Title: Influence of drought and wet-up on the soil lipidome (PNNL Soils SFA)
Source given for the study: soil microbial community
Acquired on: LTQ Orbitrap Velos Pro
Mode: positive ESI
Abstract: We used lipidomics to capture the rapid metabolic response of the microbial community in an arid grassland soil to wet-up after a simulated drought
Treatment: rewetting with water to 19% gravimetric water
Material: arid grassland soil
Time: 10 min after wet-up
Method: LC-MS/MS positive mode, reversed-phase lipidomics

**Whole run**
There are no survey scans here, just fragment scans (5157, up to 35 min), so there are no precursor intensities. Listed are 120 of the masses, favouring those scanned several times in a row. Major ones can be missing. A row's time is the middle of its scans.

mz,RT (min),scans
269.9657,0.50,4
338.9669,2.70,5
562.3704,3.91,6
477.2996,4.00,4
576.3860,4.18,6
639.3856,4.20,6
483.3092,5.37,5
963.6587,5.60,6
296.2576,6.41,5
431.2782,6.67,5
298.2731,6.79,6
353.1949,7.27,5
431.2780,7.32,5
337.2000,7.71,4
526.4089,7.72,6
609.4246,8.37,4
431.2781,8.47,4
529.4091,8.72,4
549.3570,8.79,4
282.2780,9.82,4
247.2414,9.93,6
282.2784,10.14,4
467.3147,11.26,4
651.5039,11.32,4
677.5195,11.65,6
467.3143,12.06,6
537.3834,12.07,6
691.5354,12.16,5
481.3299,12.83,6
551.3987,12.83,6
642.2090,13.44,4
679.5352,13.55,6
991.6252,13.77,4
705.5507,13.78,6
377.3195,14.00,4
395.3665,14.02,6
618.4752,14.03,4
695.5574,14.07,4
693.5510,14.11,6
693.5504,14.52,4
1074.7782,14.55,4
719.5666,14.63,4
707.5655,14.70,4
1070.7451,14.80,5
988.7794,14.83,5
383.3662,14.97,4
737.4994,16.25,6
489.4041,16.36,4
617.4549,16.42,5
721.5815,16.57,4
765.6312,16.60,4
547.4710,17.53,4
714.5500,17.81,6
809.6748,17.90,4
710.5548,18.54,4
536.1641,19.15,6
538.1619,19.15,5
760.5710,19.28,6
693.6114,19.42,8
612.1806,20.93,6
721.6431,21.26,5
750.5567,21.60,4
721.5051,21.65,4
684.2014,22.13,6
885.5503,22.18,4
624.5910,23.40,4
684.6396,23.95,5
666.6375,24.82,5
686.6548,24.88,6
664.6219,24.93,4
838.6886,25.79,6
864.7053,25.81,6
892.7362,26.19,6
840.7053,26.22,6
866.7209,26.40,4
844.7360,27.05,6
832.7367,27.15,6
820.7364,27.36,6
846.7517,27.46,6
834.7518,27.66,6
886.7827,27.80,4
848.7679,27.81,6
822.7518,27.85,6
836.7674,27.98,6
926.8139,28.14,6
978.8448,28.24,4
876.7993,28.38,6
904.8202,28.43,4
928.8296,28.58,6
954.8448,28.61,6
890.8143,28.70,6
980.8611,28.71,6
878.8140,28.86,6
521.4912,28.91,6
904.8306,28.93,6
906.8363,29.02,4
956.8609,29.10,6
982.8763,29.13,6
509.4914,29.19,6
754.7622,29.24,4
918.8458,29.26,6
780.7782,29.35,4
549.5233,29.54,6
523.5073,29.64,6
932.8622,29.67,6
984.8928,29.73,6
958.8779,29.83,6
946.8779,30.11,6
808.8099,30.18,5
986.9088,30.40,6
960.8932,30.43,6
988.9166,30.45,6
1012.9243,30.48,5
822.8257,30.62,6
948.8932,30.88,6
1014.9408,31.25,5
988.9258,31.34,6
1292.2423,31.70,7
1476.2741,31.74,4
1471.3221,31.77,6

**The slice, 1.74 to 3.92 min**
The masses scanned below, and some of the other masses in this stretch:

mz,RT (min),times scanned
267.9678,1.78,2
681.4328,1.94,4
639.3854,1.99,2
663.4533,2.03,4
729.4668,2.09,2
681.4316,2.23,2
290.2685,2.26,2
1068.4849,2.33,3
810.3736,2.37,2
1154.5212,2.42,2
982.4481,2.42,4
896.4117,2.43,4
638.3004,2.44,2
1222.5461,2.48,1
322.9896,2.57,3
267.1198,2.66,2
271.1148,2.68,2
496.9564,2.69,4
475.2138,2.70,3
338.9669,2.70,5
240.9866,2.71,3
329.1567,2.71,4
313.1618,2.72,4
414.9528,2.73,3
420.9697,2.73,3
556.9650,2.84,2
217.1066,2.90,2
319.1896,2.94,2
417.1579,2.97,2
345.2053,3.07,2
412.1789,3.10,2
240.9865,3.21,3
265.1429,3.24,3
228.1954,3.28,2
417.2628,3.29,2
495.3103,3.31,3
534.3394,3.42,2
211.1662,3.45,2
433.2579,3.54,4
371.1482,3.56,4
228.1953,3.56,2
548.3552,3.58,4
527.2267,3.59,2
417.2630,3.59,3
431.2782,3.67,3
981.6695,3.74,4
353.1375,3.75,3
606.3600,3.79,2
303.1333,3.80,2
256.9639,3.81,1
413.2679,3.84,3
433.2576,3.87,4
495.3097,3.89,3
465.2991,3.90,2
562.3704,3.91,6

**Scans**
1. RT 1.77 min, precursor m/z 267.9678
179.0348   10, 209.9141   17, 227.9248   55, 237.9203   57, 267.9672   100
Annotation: Reads as inorganic or metal-containing ion.

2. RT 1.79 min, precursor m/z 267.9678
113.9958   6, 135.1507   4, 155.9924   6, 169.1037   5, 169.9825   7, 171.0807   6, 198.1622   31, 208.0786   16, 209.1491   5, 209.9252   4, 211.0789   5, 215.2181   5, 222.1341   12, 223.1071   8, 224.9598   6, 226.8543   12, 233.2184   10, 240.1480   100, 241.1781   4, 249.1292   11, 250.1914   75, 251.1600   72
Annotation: Reads as inorganic or metal-containing ion. A better scan would help confirm this.

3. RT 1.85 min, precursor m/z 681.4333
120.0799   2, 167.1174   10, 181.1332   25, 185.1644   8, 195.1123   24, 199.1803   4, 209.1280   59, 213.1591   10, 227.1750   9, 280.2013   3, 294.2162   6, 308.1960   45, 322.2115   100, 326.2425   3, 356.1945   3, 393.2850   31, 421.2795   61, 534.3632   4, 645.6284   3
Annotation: Tentative composition C37H57N6O6+.
Assigned peaks:
  167.1174 C9H15N2O+
  181.1332 C10H17N2O+
  185.1644 C10H21N2O+
  195.1123 C10H15N2O2+
  199.1803 C11H23N2O+
  209.1280 C11H17N2O2+
  213.1591 C11H21N2O2+
  227.1750 C12H23N2O2+
  294.2162 C16H28N3O2+
  308.1960 C16H26N3O3+
  322.2115 C17H28N3O3+
  393.2850 C21H37N4O3+
  421.2795 C22H37N4O4+

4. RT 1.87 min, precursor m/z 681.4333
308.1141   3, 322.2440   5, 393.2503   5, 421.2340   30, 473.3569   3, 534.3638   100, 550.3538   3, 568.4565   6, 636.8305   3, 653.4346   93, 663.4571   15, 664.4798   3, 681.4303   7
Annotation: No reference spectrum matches. Ranked ion formulas (unconfirmed): C31H68N2NaO8P2+, score 0.14.

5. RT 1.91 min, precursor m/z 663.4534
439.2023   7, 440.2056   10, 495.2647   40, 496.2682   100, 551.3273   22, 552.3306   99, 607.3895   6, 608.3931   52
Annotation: Composition C42H64O4P+; not identified further. Some main peaks are unassigned, so the spectrum may be mixed.

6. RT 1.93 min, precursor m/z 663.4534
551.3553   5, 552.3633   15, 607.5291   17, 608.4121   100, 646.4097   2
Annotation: Likely Tris(2,4-di-tert-butylphenyl)phosphate, CC(C)(C)c1ccc(OP(=O)(Oc2ccc(C(C)(C)C)cc2C(C)(C)C)Oc2ccc(C(C)(C)C)cc2C(C)(C)C)c(C(C)(C)C)c1 (C42H63O4P, [M+H]+). Class: Organic phosphoric acids and derivatives. A better scan would help confirm this.
Candidates for C42H63O4P [M+H]+, with the chance of each:
  Tris(2,4-di-tert-butylphenyl)phosphate, CC(C)(C)c1ccc(OP(=O)(Oc2ccc(C(C)(C)C)cc2C(C)(C)C)Oc2ccc(C(C)(C)C)cc2C(C)(C)C)c(C(C)(C)C)c1 (77%)
  none of these (23%)

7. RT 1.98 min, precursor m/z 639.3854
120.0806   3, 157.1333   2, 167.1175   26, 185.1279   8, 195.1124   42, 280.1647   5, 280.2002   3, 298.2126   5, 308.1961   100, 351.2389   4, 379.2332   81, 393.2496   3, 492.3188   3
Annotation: Tentative composition C34H51N6O6+. Class: Carboxylic acids and derivatives.
Assigned peaks:
  167.1175 C9H15N2O+
  185.1279 C9H17N2O2+
  195.1124 C10H15N2O2+
  280.1647 C14H22N3O3+
  298.2126 C15H28N3O3+
  308.1961 C16H26N3O3+
  379.2332 C19H31N4O4+

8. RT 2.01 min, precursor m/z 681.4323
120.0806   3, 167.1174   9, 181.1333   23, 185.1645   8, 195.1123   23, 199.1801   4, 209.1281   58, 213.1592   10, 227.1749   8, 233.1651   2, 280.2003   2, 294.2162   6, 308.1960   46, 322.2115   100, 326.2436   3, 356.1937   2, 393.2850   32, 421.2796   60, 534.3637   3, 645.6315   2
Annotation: Tentative composition C37H57N6O6+.
Assigned peaks:
  167.1174 C9H15N2O+
  181.1333 C10H17N2O+
  185.1645 C10H21N2O+
  195.1123 C10H15N2O2+
  209.1281 C11H17N2O2+
  213.1592 C11H21N2O2+
  227.1749 C12H23N2O2+
  294.2162 C16H28N3O2+
  308.1960 C16H26N3O3+
  322.2115 C17H28N3O3+
  393.2850 C21H37N4O3+
  421.2796 C22H37N4O4+

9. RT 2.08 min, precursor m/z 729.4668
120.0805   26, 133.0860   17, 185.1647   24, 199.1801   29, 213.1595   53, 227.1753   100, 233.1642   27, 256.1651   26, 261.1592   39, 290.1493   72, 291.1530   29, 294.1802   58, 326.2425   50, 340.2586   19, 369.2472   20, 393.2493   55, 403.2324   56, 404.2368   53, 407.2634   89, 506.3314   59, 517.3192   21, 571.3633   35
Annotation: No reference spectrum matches. No confident formula. Low-mass fragments fit 133.0860 C6H13O3+, 120.0805 C8H10N+.

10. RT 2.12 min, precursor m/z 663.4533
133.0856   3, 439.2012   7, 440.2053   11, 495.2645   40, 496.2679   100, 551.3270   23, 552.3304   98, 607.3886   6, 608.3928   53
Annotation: Composition C42H64O4P+; not identified further. Some main peaks are unassigned, so the spectrum may be mixed.

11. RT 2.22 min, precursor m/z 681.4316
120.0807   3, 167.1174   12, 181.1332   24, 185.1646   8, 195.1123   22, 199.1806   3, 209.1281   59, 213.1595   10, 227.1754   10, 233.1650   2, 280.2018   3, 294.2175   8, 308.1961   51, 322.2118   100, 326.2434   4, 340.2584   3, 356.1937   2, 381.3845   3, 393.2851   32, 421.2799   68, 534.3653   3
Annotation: Tentative composition C37H57N6O6+.
Assigned peaks:
  167.1174 C9H15N2O+
  181.1332 C10H17N2O+
  185.1646 C10H21N2O+
  195.1123 C10H15N2O2+
  209.1281 C11H17N2O2+
  213.1595 C11H21N2O2+
  227.1754 C12H23N2O2+
  294.2175 C16H28N3O2+
  308.1961 C16H26N3O3+
  322.2118 C17H28N3O3+
  393.2851 C21H37N4O3+
  421.2799 C22H37N4O4+

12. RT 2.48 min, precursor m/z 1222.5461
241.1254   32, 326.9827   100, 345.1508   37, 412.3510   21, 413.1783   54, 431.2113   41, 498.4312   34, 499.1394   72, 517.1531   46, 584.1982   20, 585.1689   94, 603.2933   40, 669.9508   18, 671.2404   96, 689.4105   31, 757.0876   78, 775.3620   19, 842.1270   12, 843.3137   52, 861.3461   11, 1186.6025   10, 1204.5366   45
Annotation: Tentative composition C56H88NO28+. Another ion of the same compound would help confirm this.
Assigned peaks:
  326.9827 C8H7O14+
  345.1508 C26H19N+•
  413.1783 C20H29O9+
  431.2113 C17H35O12+
  498.4312 C33H56NO2+
  499.1394 C29H23O8+
  517.1531 C22H29O14+
  775.3620 C36H57NO17+•
  1204.5366 C56H86NO27+ (loss of H2O)

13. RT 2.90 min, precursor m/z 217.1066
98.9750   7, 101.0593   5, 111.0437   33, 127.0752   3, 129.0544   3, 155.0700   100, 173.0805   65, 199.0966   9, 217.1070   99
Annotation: Tentative composition C10H17O5+. The call may need more than this one scan.
Assigned peaks:
  101.0593 C5H9O2+
  111.0437 C6H7O2+
  155.0700 C8H11O3+ (loss of C2H6O2)
  173.0805 C8H13O4+ (loss of C2H4O)
  199.0966 C10H15O4+ (loss of H2O)
  217.1070 C10H17O5+ precursor
Candidates, with the chance of each:
  Lactone G (AA-DEG), O=C1CCCCC(=O)OCCOCCO1 as [M+H]+ (27%)
  bis(2-hydroxyethyl) hexanedioate, O=C(CCCCC(=O)OCCO)OCCO as [M+H-H2O]+ (11%)
  none of these (62%)

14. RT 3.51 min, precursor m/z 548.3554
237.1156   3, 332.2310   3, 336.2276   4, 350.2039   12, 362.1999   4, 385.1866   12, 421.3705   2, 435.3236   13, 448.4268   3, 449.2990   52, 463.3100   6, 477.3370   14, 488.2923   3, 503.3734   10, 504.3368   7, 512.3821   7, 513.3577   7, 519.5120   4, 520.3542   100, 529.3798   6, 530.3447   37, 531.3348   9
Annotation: Likely formula C27H45N7O5 ([M+H]+, ion C27H46N7O5+). A better scan would help confirm this.
Assigned peaks:
  336.2276 C18H30N3O3+
  350.2039 C16H26N6O3+•
  385.1866 C22H27NO5+•
  435.3236 C26H39N6+
  530.3447 C27H44N7O4+ (loss of H2O)

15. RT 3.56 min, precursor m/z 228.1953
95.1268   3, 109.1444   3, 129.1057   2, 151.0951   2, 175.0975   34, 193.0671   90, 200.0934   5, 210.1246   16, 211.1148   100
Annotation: Tentative composition C13H26NO2+. Some main peaks are unassigned, so the spectrum may be mixed.

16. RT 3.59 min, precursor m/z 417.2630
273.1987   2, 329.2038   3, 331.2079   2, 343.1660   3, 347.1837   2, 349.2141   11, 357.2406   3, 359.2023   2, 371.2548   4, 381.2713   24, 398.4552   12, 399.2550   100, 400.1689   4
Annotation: Tentative composition C25H37O5+.

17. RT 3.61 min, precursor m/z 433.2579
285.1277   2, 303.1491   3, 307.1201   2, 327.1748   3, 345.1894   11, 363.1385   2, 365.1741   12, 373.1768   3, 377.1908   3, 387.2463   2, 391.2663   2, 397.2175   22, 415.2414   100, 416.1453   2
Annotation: Composition C25H37O6+; not identified further. A better scan would help confirm this.

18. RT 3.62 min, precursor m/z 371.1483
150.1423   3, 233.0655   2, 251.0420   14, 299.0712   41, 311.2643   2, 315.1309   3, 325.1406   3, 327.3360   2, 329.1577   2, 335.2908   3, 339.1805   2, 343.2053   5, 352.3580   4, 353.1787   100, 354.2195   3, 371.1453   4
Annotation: Composition C21H23O6+; not identified further. A better scan would help confirm this. Some main peaks are unassigned, so the spectrum may be mixed.

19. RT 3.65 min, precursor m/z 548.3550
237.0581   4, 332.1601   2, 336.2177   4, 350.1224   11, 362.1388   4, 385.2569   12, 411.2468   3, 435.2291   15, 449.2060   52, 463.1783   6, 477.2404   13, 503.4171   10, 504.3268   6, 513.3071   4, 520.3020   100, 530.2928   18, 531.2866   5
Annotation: Tentative composition C27H46N7O5+. A better scan would help confirm this. Some main peaks are unassigned, so the spectrum may be mixed.

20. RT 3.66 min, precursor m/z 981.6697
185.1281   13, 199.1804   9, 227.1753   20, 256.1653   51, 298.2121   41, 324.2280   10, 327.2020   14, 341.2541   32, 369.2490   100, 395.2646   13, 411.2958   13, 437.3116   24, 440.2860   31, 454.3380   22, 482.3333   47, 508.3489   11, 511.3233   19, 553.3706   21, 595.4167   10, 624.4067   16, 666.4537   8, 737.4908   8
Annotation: Tentative composition C48H89N10O11+.
Assigned peaks:
  185.1281 C9H17N2O2+
  199.1804 C11H23N2O+
  227.1753 C12H23N2O2+
  256.1653 C12H22N3O3+
  298.2121 C15H28N3O3+
  324.2280 C17H30N3O3+
  341.2541 C17H33N4O3+

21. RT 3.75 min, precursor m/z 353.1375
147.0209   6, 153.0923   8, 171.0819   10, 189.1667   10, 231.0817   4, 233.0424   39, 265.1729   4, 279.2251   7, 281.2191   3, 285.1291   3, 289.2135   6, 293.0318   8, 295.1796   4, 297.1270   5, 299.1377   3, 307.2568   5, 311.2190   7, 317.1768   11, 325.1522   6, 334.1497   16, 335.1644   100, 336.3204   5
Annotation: Composition C21H21O5+; not identified further. A better scan would help confirm this. Some main peaks are unassigned, so the spectrum may be mixed.

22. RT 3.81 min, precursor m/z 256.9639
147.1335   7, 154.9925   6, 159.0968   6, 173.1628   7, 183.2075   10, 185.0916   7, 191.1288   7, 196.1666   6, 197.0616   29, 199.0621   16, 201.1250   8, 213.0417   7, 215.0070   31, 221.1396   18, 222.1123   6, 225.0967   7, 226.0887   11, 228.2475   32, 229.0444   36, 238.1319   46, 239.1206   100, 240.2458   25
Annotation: Reads as inorganic or metal-containing ion. A better scan would help confirm this.

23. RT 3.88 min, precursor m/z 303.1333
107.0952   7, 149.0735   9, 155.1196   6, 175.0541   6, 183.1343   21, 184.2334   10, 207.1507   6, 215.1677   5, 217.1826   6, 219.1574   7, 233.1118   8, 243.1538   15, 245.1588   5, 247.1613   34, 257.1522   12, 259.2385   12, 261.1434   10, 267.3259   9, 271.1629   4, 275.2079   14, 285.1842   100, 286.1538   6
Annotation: Tentative composition C16H19N2O4+. A better scan would help confirm this. Some main peaks are unassigned, so the spectrum may be mixed.

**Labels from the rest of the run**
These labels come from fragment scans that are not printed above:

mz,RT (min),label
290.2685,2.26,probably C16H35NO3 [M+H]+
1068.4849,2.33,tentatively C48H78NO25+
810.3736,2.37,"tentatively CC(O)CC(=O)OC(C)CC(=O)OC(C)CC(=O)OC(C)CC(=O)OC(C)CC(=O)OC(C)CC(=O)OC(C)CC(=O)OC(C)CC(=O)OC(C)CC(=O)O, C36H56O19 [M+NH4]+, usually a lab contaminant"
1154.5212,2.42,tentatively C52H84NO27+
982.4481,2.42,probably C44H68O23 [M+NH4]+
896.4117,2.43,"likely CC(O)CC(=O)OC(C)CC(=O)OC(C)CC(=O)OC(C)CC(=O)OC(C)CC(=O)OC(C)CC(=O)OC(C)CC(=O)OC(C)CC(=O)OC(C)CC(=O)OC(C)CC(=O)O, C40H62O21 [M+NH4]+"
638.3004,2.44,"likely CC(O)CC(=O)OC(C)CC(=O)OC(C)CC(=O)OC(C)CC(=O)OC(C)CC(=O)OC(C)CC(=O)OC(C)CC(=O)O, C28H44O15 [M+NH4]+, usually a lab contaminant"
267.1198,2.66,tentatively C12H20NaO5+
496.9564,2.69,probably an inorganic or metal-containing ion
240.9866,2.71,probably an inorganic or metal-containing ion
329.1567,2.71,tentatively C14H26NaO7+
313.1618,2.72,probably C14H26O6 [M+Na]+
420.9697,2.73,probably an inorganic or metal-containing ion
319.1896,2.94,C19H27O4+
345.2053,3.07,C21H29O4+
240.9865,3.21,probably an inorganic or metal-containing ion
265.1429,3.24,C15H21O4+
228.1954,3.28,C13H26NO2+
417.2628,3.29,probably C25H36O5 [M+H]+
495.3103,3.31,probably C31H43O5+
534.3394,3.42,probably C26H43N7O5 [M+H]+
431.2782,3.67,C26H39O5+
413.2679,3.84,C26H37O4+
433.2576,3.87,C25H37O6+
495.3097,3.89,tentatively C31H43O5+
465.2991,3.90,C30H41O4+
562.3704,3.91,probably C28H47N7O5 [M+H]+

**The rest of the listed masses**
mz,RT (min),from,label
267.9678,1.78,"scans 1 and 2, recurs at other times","probably an inorganic or metal-containing ion (perhaps background, or a peak's tail)"
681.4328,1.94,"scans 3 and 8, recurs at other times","tentatively C37H57N6O6+ (perhaps background, or a peak's tail)"
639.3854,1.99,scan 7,tentatively C34H51N6O6+
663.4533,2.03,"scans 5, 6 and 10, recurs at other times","likely Tris(2,4-di-tert-butylphenyl)phosphate, C42H63O4P [M+H]+, usually a lab contaminant (perhaps background, or a peak's tail)"
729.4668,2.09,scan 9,unlabelled
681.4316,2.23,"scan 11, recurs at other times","tentatively C37H57N6O6+ (perhaps background, or a peak's tail)"
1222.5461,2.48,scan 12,tentatively C56H88NO28+
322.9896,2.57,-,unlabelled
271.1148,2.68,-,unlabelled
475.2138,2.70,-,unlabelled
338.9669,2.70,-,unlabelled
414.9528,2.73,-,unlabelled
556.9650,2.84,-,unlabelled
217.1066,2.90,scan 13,tentatively C10H17O5+
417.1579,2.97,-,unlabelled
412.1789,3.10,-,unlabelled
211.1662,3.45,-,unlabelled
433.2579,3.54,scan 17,probably C25H37O6+
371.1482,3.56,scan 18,probably C21H23O6+ (the spectrum may be mixed)
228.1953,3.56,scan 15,tentatively C13H26NO2+ (the spectrum may be mixed)
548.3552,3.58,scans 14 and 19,probably C27H45N7O5 [M+H]+
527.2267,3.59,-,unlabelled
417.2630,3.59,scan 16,tentatively C25H37O5+
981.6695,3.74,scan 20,tentatively C48H89N10O11+
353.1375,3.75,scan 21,probably C21H21O5+ (the spectrum may be mixed)
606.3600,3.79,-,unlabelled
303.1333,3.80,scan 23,tentatively C16H19N2O4+ (the spectrum may be mixed)
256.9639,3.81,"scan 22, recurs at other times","probably an inorganic or metal-containing ion (perhaps background, or a peak's tail)"